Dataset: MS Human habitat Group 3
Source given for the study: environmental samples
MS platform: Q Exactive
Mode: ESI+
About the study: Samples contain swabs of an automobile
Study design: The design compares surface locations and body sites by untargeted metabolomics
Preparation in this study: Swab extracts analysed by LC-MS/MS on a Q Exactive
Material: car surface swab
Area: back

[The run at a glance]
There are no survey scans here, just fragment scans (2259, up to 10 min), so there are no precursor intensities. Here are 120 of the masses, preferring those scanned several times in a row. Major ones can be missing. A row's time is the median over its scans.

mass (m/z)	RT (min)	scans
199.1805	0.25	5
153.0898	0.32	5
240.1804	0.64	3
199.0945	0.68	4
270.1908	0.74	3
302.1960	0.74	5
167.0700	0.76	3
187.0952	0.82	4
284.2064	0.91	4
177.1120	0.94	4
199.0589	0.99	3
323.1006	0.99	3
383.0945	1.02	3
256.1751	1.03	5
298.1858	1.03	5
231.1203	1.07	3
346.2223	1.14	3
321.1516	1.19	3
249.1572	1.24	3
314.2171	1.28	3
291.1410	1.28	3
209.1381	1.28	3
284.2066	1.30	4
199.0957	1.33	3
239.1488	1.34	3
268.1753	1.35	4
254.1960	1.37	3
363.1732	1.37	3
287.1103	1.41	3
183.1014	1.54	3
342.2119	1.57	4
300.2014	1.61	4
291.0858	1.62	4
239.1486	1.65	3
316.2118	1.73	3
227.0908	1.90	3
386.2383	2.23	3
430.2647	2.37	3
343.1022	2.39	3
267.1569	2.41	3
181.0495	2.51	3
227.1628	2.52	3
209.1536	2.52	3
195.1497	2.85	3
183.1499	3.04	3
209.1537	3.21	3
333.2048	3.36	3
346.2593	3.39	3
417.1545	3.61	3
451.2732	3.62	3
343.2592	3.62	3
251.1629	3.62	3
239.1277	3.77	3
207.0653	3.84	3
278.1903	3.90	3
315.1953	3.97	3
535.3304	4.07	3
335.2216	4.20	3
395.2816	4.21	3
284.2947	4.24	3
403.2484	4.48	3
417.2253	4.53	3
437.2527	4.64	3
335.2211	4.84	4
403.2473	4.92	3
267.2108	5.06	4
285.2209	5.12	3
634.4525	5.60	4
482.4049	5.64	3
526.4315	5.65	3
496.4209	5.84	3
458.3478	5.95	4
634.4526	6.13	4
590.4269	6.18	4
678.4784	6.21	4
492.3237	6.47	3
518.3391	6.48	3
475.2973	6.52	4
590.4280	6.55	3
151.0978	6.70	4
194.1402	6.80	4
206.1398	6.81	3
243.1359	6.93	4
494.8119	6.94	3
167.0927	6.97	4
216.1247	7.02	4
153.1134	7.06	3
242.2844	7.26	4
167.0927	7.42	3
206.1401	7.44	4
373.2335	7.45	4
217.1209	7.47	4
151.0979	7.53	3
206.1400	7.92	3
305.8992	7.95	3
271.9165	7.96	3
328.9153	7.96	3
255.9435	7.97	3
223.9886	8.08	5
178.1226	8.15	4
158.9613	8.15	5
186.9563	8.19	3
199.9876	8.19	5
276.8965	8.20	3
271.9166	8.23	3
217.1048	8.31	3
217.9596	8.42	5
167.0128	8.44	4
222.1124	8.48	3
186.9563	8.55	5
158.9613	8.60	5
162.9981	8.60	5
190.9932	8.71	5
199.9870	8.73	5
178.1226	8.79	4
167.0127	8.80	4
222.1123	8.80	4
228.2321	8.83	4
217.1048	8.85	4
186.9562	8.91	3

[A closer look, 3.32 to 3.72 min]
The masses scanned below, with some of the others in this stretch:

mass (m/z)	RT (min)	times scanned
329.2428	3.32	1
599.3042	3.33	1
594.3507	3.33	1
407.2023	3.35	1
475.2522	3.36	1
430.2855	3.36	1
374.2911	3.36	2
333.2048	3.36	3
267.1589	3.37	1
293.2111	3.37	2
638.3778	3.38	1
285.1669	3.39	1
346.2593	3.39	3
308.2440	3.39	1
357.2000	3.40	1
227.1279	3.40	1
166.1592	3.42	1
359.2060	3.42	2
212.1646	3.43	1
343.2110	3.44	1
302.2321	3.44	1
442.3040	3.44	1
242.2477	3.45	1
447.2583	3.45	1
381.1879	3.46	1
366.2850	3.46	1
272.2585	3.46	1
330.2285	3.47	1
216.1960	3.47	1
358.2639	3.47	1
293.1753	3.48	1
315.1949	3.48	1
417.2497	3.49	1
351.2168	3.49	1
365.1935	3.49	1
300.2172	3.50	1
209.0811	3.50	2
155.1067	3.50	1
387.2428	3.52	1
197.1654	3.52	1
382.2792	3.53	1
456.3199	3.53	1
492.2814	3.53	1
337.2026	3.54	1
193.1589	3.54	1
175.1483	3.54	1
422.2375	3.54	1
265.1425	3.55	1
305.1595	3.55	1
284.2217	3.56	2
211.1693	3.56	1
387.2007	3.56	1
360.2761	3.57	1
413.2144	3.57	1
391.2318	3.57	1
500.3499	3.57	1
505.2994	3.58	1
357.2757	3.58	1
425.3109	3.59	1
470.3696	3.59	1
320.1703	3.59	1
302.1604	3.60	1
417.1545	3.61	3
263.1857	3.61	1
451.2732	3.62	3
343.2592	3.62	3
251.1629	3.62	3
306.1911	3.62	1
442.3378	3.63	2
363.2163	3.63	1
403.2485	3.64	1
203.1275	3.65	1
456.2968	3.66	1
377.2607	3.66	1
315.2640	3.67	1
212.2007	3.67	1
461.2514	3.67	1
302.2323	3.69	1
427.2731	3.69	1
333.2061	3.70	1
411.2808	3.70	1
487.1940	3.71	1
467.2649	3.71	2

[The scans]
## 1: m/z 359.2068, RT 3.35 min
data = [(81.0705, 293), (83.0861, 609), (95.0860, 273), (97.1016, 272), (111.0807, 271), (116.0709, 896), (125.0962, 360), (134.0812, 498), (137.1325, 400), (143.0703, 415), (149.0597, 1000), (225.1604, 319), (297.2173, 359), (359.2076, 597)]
Small ions: 137.1325 C10H17+, 134.0812 C5H12NO3+, 116.0709 C5H10NO2+, 111.0807 C7H11O+, 97.1016 C7H13+, 95.0860 C7H11+, 83.0861 C6H11+, 81.0705 C6H9+. Tentative formulas, best first: C19H27N4O3+ 0.14. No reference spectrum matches.

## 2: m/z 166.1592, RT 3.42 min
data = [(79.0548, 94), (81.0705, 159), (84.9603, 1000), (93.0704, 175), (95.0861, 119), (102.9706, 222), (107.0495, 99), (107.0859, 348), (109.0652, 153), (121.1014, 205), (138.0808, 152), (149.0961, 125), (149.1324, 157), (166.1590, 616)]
Best ion formula, uncertain: C11H20N+. May be an in-source fragment.

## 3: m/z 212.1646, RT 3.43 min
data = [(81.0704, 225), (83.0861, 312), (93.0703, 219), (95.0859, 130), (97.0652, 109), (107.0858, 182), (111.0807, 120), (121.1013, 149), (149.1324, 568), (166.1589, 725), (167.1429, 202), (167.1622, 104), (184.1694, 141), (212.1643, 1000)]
Composition C12H22NO2+; not identified further. Estimated probability 1.00.
Assigned peaks:
81.0704 C6H9+
83.0861 C6H11+
93.0703 C7H9+
95.0859 C7H11+
97.0652 C6H9O+
107.0858 C8H11+
111.0807 C7H11O+
121.1013 C9H13+
149.1324 C11H17+
166.1589 C11H20N+
167.1429 C11H19O+
184.1694 C11H22NO+
212.1643 C12H22NO2+ precursor

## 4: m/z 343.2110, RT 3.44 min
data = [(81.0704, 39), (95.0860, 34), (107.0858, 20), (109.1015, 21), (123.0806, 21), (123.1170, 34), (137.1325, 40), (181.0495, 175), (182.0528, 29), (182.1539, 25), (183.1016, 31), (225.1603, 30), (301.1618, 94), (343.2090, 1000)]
Small ions: 137.1325 C10H17+, 123.1170 C9H15+, 109.1015 C8H13+, 107.0858 C8H11+, 95.0860 C7H11+, 81.0704 C6H9+. No confident formula. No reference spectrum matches.

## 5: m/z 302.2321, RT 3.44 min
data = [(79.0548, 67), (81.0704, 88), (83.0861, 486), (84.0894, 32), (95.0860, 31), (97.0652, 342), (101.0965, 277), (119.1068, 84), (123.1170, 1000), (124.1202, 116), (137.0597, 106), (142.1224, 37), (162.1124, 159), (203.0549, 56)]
Composition C16H32NO4+; not identified further. Estimated probability 0.99.
Assigned peaks:
79.0548 C6H7+
81.0704 C6H9+
83.0861 C6H11+
97.0652 C6H9O+
101.0965 C6H13O+
119.1068 C6H15O2+
123.1170 C9H15+
137.0597 C8H9O2+
162.1124 C7H16NO3+

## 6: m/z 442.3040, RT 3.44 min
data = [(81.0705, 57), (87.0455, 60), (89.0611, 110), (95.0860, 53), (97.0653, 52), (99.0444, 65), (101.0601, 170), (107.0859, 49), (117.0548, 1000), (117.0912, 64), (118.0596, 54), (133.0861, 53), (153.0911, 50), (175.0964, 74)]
Small ions: 117.0548 C5H9O3+, 101.0601 C5H9O2+, 99.0444 C5H7O2+, 97.0653 C6H9O+, 95.0860 C7H11+, 81.0705 C6H9+. No confident formula. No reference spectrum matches.

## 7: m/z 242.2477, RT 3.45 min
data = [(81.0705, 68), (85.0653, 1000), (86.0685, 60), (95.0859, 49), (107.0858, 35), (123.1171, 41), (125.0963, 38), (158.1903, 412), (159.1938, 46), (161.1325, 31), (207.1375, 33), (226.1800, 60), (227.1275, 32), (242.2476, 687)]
C15H32NO+; most likely C15H31NO as [M+H]+. No structure assigned. Estimated probability 0.77.
Assigned peaks:
81.0705 C6H9+
85.0653 C5H9O+
95.0859 C7H11+
123.1171 C9H15+
158.1903 C10H24N+
242.2476 C15H32NO+ precursor

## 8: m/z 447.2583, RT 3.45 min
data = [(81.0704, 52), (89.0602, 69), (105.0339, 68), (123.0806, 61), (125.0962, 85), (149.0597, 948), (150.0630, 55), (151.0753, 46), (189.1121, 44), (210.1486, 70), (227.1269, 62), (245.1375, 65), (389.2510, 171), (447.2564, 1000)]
Small ions: 89.0602 C4H9O2+, 81.0704 C6H9+. No confident formula. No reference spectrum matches.

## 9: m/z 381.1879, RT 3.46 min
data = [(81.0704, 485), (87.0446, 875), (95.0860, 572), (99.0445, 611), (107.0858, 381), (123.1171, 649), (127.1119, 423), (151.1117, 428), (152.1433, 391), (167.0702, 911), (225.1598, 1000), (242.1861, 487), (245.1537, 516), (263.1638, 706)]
Small ions: 152.1433 C10H18N+, 123.1171 C9H15+, 107.0858 C8H11+, 99.0445 C5H7O2+, 95.0860 C7H11+, 87.0446 C4H7O2+, 81.0704 C6H9+. No confident formula. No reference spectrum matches.

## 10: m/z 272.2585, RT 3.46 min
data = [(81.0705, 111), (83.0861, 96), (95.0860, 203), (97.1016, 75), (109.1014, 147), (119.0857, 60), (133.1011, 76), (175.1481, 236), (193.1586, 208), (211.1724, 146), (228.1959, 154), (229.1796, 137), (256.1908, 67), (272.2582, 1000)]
Best ion formula, uncertain: C16H34NO2+. Estimated probability 0.60.
Assigned peaks:
81.0705 C6H9+
83.0861 C6H11+
95.0860 C7H11+
97.1016 C7H13+
109.1014 C8H13+
119.0857 C9H11+
228.1959 C13H26NO2+
272.2582 C16H34NO2+ precursor

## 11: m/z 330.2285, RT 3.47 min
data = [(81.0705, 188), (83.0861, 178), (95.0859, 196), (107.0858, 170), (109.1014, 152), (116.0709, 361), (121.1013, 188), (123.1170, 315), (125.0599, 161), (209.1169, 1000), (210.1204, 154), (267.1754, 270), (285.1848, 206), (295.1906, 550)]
Best ion formula, uncertain: C17H32NO5+. Estimated probability 0.85.
Assigned peaks:
81.0705 C6H9+
83.0861 C6H11+
95.0859 C7H11+
107.0858 C8H11+
109.1014 C8H13+
121.1013 C9H13+
123.1170 C9H15+
125.0599 C7H9O2+
295.1906 C17H27O4+

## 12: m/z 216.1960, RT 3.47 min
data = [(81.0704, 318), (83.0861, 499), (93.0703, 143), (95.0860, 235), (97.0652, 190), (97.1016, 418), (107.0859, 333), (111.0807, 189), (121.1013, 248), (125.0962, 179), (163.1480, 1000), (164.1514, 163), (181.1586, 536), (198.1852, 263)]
Composition C12H26NO2+; not identified further. Estimated probability 1.00.
Assigned peaks:
81.0704 C6H9+
83.0861 C6H11+
93.0703 C7H9+
95.0860 C7H11+
97.0652 C6H9O+
97.1016 C7H13+
107.0859 C8H11+
111.0807 C7H11O+
121.1013 C9H13+
163.1480 C12H19+
181.1586 C12H21O+
198.1852 C12H24NO+

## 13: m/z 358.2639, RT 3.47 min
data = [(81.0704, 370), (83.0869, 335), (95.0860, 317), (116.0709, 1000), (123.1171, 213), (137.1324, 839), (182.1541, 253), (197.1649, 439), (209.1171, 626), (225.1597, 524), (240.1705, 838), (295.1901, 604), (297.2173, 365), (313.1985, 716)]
Small ions: 137.1324 C10H17+, 123.1171 C9H15+, 116.0709 C5H10NO2+, 95.0860 C7H11+, 81.0704 C6H9+. No confident formula. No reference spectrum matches.

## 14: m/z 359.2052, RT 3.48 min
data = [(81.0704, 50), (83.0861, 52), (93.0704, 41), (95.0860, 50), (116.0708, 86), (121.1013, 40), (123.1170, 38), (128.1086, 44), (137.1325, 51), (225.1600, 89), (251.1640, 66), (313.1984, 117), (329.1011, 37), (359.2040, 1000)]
Small ions: 137.1325 C10H17+, 123.1170 C9H15+, 121.1013 C9H13+, 116.0708 C5H10NO2+, 95.0860 C7H11+, 93.0704 C7H9+, 83.0861 C6H11+, 81.0704 C6H9+. No confident formula. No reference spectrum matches.

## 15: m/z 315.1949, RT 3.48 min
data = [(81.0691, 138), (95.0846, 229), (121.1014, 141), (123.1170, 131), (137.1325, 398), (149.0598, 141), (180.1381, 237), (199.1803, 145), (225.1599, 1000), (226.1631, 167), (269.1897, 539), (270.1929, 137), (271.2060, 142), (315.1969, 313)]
Composition C20H27O3+; not identified further. Estimated probability 0.97.
Assigned peaks:
81.0691 C6H9+
95.0846 C7H11+
121.1014 C9H13+
123.1170 C9H15+
137.1325 C10H17+
149.0598 C9H9O2+
269.1897 C19H25O+
271.2060 C19H27O+
315.1969 C20H27O3+ precursor

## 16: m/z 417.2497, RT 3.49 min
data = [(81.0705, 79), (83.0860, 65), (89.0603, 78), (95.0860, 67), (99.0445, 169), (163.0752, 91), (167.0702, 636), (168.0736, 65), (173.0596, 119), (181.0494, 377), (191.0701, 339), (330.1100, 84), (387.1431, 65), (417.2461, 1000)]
Small ions: 99.0445 C5H7O2+, 95.0860 C7H11+, 89.0603 C4H9O2+, 83.0860 C6H11+, 81.0705 C6H9+. Tentative formulas, best first: C22H33N4O4+ 0.13. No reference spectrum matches.

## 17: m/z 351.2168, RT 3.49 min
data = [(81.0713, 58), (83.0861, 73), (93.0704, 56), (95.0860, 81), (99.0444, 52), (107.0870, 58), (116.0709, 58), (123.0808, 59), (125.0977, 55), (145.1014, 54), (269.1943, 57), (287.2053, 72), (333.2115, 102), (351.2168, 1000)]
C20H31O5+; most likely C20H30O5 as [M+H]+. No structure assigned. Estimated probability 0.76.
Assigned peaks:
83.0861 C6H11+
93.0704 C7H9+
95.0860 C7H11+
99.0444 C5H7O2+
123.0808 C8H11O+
145.1014 C11H13+
351.2168 C20H31O5+ precursor

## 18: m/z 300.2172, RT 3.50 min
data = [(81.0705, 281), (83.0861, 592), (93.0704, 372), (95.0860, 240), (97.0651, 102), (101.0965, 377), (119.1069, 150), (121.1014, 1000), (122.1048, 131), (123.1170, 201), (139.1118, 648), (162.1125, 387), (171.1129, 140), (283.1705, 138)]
Composition C16H30NO4+; not identified further. Estimated probability 0.94.
Assigned peaks:
81.0705 C6H9+
83.0861 C6H11+
93.0704 C7H9+
95.0860 C7H11+
97.0651 C6H9O+
101.0965 C6H13O+
119.1069 C6H15O2+
121.1014 C9H13+
123.1170 C9H15+
139.1118 C9H15O+
162.1125 C7H16NO3+

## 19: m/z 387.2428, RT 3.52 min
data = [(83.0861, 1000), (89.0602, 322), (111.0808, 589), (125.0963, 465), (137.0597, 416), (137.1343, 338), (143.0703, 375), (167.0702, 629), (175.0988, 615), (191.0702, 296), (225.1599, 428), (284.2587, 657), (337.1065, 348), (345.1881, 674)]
Small ions: 111.0808 C7H11O+, 89.0602 C4H9O2+, 83.0861 C6H11+. No confident formula. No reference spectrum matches.

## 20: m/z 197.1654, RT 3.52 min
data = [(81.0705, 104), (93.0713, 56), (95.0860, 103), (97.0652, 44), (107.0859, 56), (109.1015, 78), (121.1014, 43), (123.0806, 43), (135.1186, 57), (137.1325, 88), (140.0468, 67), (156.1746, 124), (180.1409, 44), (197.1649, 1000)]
C11H21N2O+; most likely C11H20N2O as [M+H]+. No structure assigned. Estimated probability 0.74.
Assigned peaks:
81.0705 C6H9+
95.0860 C7H11+
97.0652 C6H9O+
107.0859 C8H11+
109.1015 C8H13+
121.1014 C9H13+
123.0806 C8H11O+
137.1325 C10H17+
197.1649 C11H21N2O+ precursor

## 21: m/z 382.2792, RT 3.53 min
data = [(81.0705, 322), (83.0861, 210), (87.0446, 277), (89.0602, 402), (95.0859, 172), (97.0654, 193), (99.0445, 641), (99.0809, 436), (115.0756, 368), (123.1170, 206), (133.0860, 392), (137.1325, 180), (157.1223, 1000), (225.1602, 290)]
C18H40NO7+; most likely C18H36O7 as [M+NH4]+. No structure assigned. This scan alone may not settle the call. Estimated probability 0.72.
Assigned peaks:
81.0705 C6H9+
83.0861 C6H11+
87.0446 C4H7O2+
89.0602 C4H9O2+
95.0859 C7H11+
97.0654 C6H9O+
99.0445 C5H7O2+
99.0809 C6H11O+
115.0756 C6H11O2+
123.1170 C9H15+
137.1325 C10H17+
157.1223 C9H17O2+

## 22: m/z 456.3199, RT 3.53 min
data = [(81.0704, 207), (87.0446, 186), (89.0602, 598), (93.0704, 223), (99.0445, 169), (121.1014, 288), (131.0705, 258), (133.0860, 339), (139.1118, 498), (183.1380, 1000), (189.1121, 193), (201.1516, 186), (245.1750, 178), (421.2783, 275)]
C21H46NO9+; most likely C21H42O9 as [M+NH4]+. No structure assigned. Estimated probability 0.94.
Ranked candidates for C21H42O9 [M+NH4]+:
O=C(CCCCCCCCO)OCCOCCOCCOCCOCCOCCO (in silico): 7%
O=C(O)CCCCCCCCOCCOCCOCCOCCOCCOCCO (in silico): 3%
not listed: 90%
Assigned peaks:
81.0704 C6H9+
87.0446 C4H7O2+
89.0602 C4H9O2+
93.0704 C7H9+
99.0445 C5H7O2+
121.1014 C9H13+
131.0705 C6H11O3+
139.1118 C9H15O+
183.1380 C11H19O2+
189.1121 C9H17O4+
201.1516 C14H19N+•
245.1750 C13H25O4+
421.2783 C21H41O8+

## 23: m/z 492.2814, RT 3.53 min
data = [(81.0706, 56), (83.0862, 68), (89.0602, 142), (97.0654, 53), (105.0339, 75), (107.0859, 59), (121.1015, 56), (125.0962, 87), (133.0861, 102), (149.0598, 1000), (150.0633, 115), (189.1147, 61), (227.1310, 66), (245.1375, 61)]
Tentatively O=C(OCCOCCOCCOCCOCCOCCOCCOCCO)c1ccccc1 (C23H38O10, [M+NH4]+). Estimated probability 0.70. Likely class: Benzene and substituted derivatives.
Ranked candidates for C23H38O10 [M+NH4]+:
O=C(OCCOCCOCCOCCOCCOCCOCCOCCO)c1ccccc1: 70%
not listed: 30%
Assigned peaks:
81.0706 C6H9+
83.0862 C6H11+
89.0602 C4H9O2+
97.0654 C6H9O+
105.0339 C7H5O+
107.0859 C8H11+
121.1015 C9H13+
125.0962 C8H13O+
149.0598 C9H9O2+
245.1375 C12H21O5+

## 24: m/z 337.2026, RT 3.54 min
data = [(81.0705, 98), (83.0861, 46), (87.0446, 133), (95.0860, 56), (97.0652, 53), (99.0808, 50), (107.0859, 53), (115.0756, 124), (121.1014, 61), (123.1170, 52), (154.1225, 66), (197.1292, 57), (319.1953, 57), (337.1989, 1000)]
Best ion formula, uncertain: C19H29O5+. This scan alone may not settle the call. Estimated probability 0.60.
Assigned peaks:
81.0705 C6H9+
83.0861 C6H11+
87.0446 C4H7O2+
95.0860 C7H11+
97.0652 C6H9O+
99.0808 C6H11O+
107.0859 C8H11+
115.0756 C6H11O2+
121.1014 C9H13+
123.1170 C9H15+
337.1989 C19H29O5+ precursor

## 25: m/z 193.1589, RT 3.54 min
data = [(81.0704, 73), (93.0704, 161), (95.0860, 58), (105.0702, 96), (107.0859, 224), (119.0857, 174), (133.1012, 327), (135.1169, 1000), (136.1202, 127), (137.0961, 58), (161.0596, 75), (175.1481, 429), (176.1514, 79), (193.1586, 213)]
C13H21O+; most likely C13H20O as [M+H]+. No structure assigned. Estimated probability 0.80.
Ranked candidates for C13H20O [M+H]+:
Ionone, CC(=O)C=CC1C(C)=CCCC1(C)C: 10%
1-(3-methyl-6-prop-1-en-2-ylcyclohex-2-en-1-yl)propan-2-one, C=C(C)C1CCC(C)=CC1CC(C)=O: 5%
pseudoionone, CC(=O)C=CC=C(C)CCC=C(C)C: 4%
not listed: 81%
Assigned peaks:
81.0704 C6H9+
93.0704 C7H9+
95.0860 C7H11+
105.0702 C8H9+
107.0859 C8H11+
119.0857 C9H11+
135.1169 C10H15+
137.0961 C9H13O+
175.1481 C13H19+
193.1586 C13H21O+ precursor

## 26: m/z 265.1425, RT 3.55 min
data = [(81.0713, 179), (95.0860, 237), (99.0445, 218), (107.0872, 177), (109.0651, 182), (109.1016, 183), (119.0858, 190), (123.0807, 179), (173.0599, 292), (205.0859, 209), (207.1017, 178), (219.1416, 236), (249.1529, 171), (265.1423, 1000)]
Best ion formula, uncertain: C15H21O4+. This scan alone may not settle the call. Estimated probability 0.75.
Assigned peaks:
95.0860 C7H11+
99.0445 C5H7O2+
109.0651 C7H9O+
109.1016 C8H13+
119.0858 C9H11+
123.0807 C8H11O+
205.0859 C12H13O3+
207.1017 C12H15O3+
265.1423 C15H21O4+ precursor

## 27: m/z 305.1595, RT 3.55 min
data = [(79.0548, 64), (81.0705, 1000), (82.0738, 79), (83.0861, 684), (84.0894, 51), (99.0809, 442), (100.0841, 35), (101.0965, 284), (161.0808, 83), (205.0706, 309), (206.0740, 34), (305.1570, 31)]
Tentative formulas, best first: C14H25O7+ 0.84. If right, neutral C14H24O7, [M+H]+. If C14H25O7+: assigned ions: 205.0706 C8H13O6+, 161.0808 C7H13O4+, 101.0965 C6H13O+, 99.0809 C6H11O+, 83.0861 C6H11+, 81.0705 C6H9+, 79.0548 C6H7+. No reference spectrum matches.

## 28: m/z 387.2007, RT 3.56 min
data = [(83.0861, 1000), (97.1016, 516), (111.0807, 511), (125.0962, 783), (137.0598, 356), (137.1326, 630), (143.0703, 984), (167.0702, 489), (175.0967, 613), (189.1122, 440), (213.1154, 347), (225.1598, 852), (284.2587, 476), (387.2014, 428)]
Best ion formula, uncertain: C19H31O8+. This scan alone may not settle the call. Estimated probability 0.79.
Assigned peaks:
83.0861 C6H11+
97.1016 C7H13+
111.0807 C7H11O+
125.0962 C8H13O+
137.0598 C8H9O2+
137.1326 C10H17+
143.0703 C7H11O3+
167.0702 C9H11O3+
175.0967 C8H15O4+
189.1122 C9H17O4+
387.2014 C19H31O8+ precursor

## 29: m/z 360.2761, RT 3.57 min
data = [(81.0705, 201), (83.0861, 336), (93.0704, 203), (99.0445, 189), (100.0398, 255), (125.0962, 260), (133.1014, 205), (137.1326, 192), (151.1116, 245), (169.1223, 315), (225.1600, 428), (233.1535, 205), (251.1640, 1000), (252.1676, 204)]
Small ions: 137.1326 C10H17+, 100.0398 C4H6NO2+, 99.0445 C5H7O2+, 93.0704 C7H9+, 83.0861 C6H11+, 81.0705 C6H9+. No confident formula. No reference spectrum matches.

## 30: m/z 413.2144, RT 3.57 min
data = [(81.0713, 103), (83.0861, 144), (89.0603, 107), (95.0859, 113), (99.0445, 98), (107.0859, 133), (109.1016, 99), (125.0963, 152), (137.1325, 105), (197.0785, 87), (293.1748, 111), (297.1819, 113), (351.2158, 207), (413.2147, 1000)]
Small ions: 137.1325 C10H17+, 109.1016 C8H13+, 107.0859 C8H11+, 99.0445 C5H7O2+, 95.0859 C7H11+, 89.0603 C4H9O2+, 83.0861 C6H11+. Tentative formulas, best first: C19H34NaO8+ 0.12. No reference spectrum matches.

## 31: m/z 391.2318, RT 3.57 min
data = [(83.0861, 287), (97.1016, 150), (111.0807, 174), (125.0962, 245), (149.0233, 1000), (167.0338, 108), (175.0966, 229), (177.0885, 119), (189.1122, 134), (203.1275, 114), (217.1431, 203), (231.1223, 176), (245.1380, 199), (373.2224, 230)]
Best ion formula, uncertain: C19H35O8+.
Assigned peaks:
83.0861 C6H11+
97.1016 C7H13+
111.0807 C7H11O+
125.0962 C8H13O+
149.0233 C8H5O3+
167.0338 C8H7O4+
175.0966 C8H15O4+
189.1122 C9H17O4+
203.1275 C10H19O4+
217.1431 C11H21O4+
231.1223 C11H19O5+
245.1380 C12H21O5+
373.2224 C19H33O7+

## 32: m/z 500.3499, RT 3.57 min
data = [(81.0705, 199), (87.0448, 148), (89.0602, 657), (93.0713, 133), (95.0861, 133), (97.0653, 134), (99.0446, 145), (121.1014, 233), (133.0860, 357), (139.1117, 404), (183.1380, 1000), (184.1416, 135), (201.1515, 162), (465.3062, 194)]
Small ions: 121.1014 C9H13+, 99.0446 C5H7O2+, 97.0653 C6H9O+, 95.0861 C7H11+, 89.0602 C4H9O2+, 87.0448 C4H7O2+, 81.0705 C6H9+. No confident formula. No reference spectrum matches.

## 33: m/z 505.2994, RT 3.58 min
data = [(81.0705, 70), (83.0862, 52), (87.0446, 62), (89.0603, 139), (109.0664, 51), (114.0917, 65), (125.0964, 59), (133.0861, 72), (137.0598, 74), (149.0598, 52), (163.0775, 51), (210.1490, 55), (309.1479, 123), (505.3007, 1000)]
Best ion formula, uncertain: C26H41N4O6+. This spectrum alone may not be enough to confirm it.

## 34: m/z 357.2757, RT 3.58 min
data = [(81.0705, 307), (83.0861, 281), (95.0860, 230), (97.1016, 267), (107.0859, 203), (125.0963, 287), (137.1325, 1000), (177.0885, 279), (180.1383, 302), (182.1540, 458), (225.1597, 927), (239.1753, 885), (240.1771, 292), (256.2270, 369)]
Small ions: 137.1325 C10H17+, 107.0859 C8H11+, 97.1016 C7H13+, 95.0860 C7H11+, 83.0861 C6H11+, 81.0705 C6H9+. Tentative formulas, best first: C19H37N2O4+ 0.16. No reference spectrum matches.

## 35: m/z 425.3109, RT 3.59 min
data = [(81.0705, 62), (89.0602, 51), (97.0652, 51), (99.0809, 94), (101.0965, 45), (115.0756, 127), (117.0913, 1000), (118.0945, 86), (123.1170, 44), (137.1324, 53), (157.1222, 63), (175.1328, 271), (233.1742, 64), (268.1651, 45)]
Likely PPG (7), CC(O)COC(C)COC(C)COC(C)COC(C)COC(C)COC(C)CO or a close isomer (C21H44O8, [M+H]+). Estimated probability 0.77.
Ranked candidates for C21H44O8 [M+H]+:
PPG (7), CC(O)COC(C)COC(C)COC(C)COC(C)COC(C)COC(C)CO: 34%
OCCCOCCCOCCCOCCCOCCCOCCCOCCCO: 5%
CC(O)COCC(C)OCC(C)OCC(C)OCC(C)OCC(C)OCC(C)O: 4%
not listed: 57%
Assigned peaks:
81.0705 C6H9+
89.0602 C4H9O2+
97.0652 C6H9O+
99.0809 C6H11O+
101.0965 C6H13O+
115.0756 C6H11O2+
117.0913 C6H13O2+
123.1170 C9H15+
137.1324 C10H17+
157.1222 C9H17O2+
175.1328 C9H19O3+
233.1742 C12H25O4+

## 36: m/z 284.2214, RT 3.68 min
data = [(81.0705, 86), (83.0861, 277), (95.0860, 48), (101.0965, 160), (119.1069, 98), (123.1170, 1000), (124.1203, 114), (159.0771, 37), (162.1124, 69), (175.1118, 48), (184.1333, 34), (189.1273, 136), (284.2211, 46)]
Composition C16H30NO3+; not identified further. Estimated probability 0.98.
Assigned peaks:
81.0705 C6H9+
83.0861 C6H11+
95.0860 C7H11+
101.0965 C6H13O+
119.1069 C6H15O2+
123.1170 C9H15+
162.1124 C7H16NO3+
189.1273 C13H17O+
284.2211 C16H30NO3+ precursor

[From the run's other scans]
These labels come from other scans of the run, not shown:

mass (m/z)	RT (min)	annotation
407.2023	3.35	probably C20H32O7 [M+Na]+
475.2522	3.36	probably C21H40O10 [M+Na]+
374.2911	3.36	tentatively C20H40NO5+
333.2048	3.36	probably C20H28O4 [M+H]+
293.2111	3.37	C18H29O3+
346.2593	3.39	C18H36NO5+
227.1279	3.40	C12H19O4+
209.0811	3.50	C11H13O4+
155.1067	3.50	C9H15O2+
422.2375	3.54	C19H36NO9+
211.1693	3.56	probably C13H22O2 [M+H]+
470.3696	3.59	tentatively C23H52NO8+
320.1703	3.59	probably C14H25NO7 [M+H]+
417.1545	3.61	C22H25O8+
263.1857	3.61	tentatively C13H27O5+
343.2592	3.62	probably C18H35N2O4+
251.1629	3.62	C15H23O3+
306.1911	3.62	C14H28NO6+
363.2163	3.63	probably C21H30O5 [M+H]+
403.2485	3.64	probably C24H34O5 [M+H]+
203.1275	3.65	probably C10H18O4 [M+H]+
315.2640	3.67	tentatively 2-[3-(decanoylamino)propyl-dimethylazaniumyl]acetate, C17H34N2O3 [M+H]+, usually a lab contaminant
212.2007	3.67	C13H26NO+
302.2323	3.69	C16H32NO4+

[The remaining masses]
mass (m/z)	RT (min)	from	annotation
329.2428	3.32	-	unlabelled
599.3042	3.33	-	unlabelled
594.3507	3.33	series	probably a PEG-type polymer or detergent, in a series 44.026 Da apart in neutral mass
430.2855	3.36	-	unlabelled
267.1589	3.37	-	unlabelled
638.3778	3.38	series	probably a PEG-type polymer or detergent, in a series 44.026 Da apart in neutral mass
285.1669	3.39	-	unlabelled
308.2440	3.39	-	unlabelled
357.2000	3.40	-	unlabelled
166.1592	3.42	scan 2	tentatively C11H20N+
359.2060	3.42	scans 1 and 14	unlabelled
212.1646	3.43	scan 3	C12H22NO2+
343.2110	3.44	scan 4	unlabelled
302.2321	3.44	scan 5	C16H32NO4+
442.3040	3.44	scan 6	unlabelled
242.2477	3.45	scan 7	probably C15H31NO [M+H]+
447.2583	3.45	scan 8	unlabelled
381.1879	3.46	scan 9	unlabelled
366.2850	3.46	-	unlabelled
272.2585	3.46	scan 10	tentatively C16H34NO2+
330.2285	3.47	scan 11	tentatively C17H32NO5+
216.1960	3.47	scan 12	C12H26NO2+
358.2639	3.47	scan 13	unlabelled
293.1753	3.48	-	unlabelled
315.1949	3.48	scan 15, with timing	probably [M+H-2H2O]+ of the molecule that gives 351.2168 (C20H30O5)
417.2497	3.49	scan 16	unlabelled
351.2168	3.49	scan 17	probably C20H30O5 [M+H]+
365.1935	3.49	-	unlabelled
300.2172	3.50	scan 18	C16H30NO4+
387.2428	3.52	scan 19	unlabelled
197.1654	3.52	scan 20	probably C11H20N2O [M+H]+
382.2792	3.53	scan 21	probably C18H36O7 [M+NH4]+
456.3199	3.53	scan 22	probably C21H42O9 [M+NH4]+
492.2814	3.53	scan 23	tentatively O=C(OCCOCCOCCOCCOCCOCCOCCOCCO)c1ccccc1, C23H38O10 [M+NH4]+, usually a lab contaminant
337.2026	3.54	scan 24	tentatively C19H29O5+
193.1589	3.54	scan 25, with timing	probably [M+H-H2O]+ of the molecule that gives 211.1693 (C13H22O2)
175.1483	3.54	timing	probably [M+H-2H2O]+ of the molecule that gives 211.1693 (C13H22O2)
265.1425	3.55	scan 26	tentatively C15H21O4+
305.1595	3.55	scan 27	unlabelled
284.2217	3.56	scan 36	C16H30NO3+
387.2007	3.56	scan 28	tentatively C19H31O8+
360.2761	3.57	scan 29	unlabelled
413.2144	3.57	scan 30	unlabelled
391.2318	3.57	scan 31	tentatively C19H35O8+
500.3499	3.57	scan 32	unlabelled
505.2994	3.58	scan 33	tentatively C26H41N4O6+
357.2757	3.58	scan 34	unlabelled
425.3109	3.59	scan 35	likely PPG (7) or an isomer, C21H44O8 [M+H]+, usually a lab contaminant
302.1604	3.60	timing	probably [M+H-H2O]+ of the molecule that gives 320.1703 (C14H25NO7)
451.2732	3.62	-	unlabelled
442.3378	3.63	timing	probably [M+NH4]+ of the molecule that gives 425.3109 (likely PPG (7) or an isomer), usually a lab contaminant
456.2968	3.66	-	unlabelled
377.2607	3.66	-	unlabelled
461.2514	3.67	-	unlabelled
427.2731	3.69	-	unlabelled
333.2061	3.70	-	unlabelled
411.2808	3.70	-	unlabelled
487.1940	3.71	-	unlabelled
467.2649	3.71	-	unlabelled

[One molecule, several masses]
- At 3.49 min, 2 masses probably come from one molecule, C20H30O5: 351.2168 [M+H]+ and 315.1949 [M+H-2H2O]+.
- At 3.56 min, 3 masses probably come from one molecule, C13H22O2: 211.1693 [M+H]+, 193.1589 [M+H-H2O]+ and 175.1483 [M+H-2H2O]+.
- At 3.59 min, 2 masses probably come from one molecule, likely PPG (7) or an isomer (C21H44O8), usually a lab contaminant: 425.3109 [M+H]+ and 442.3378 [M+NH4]+.
- At 3.59 min, 2 masses probably come from one molecule, C14H25NO7: 320.1703 [M+H]+ and 302.1604 [M+H-H2O]+.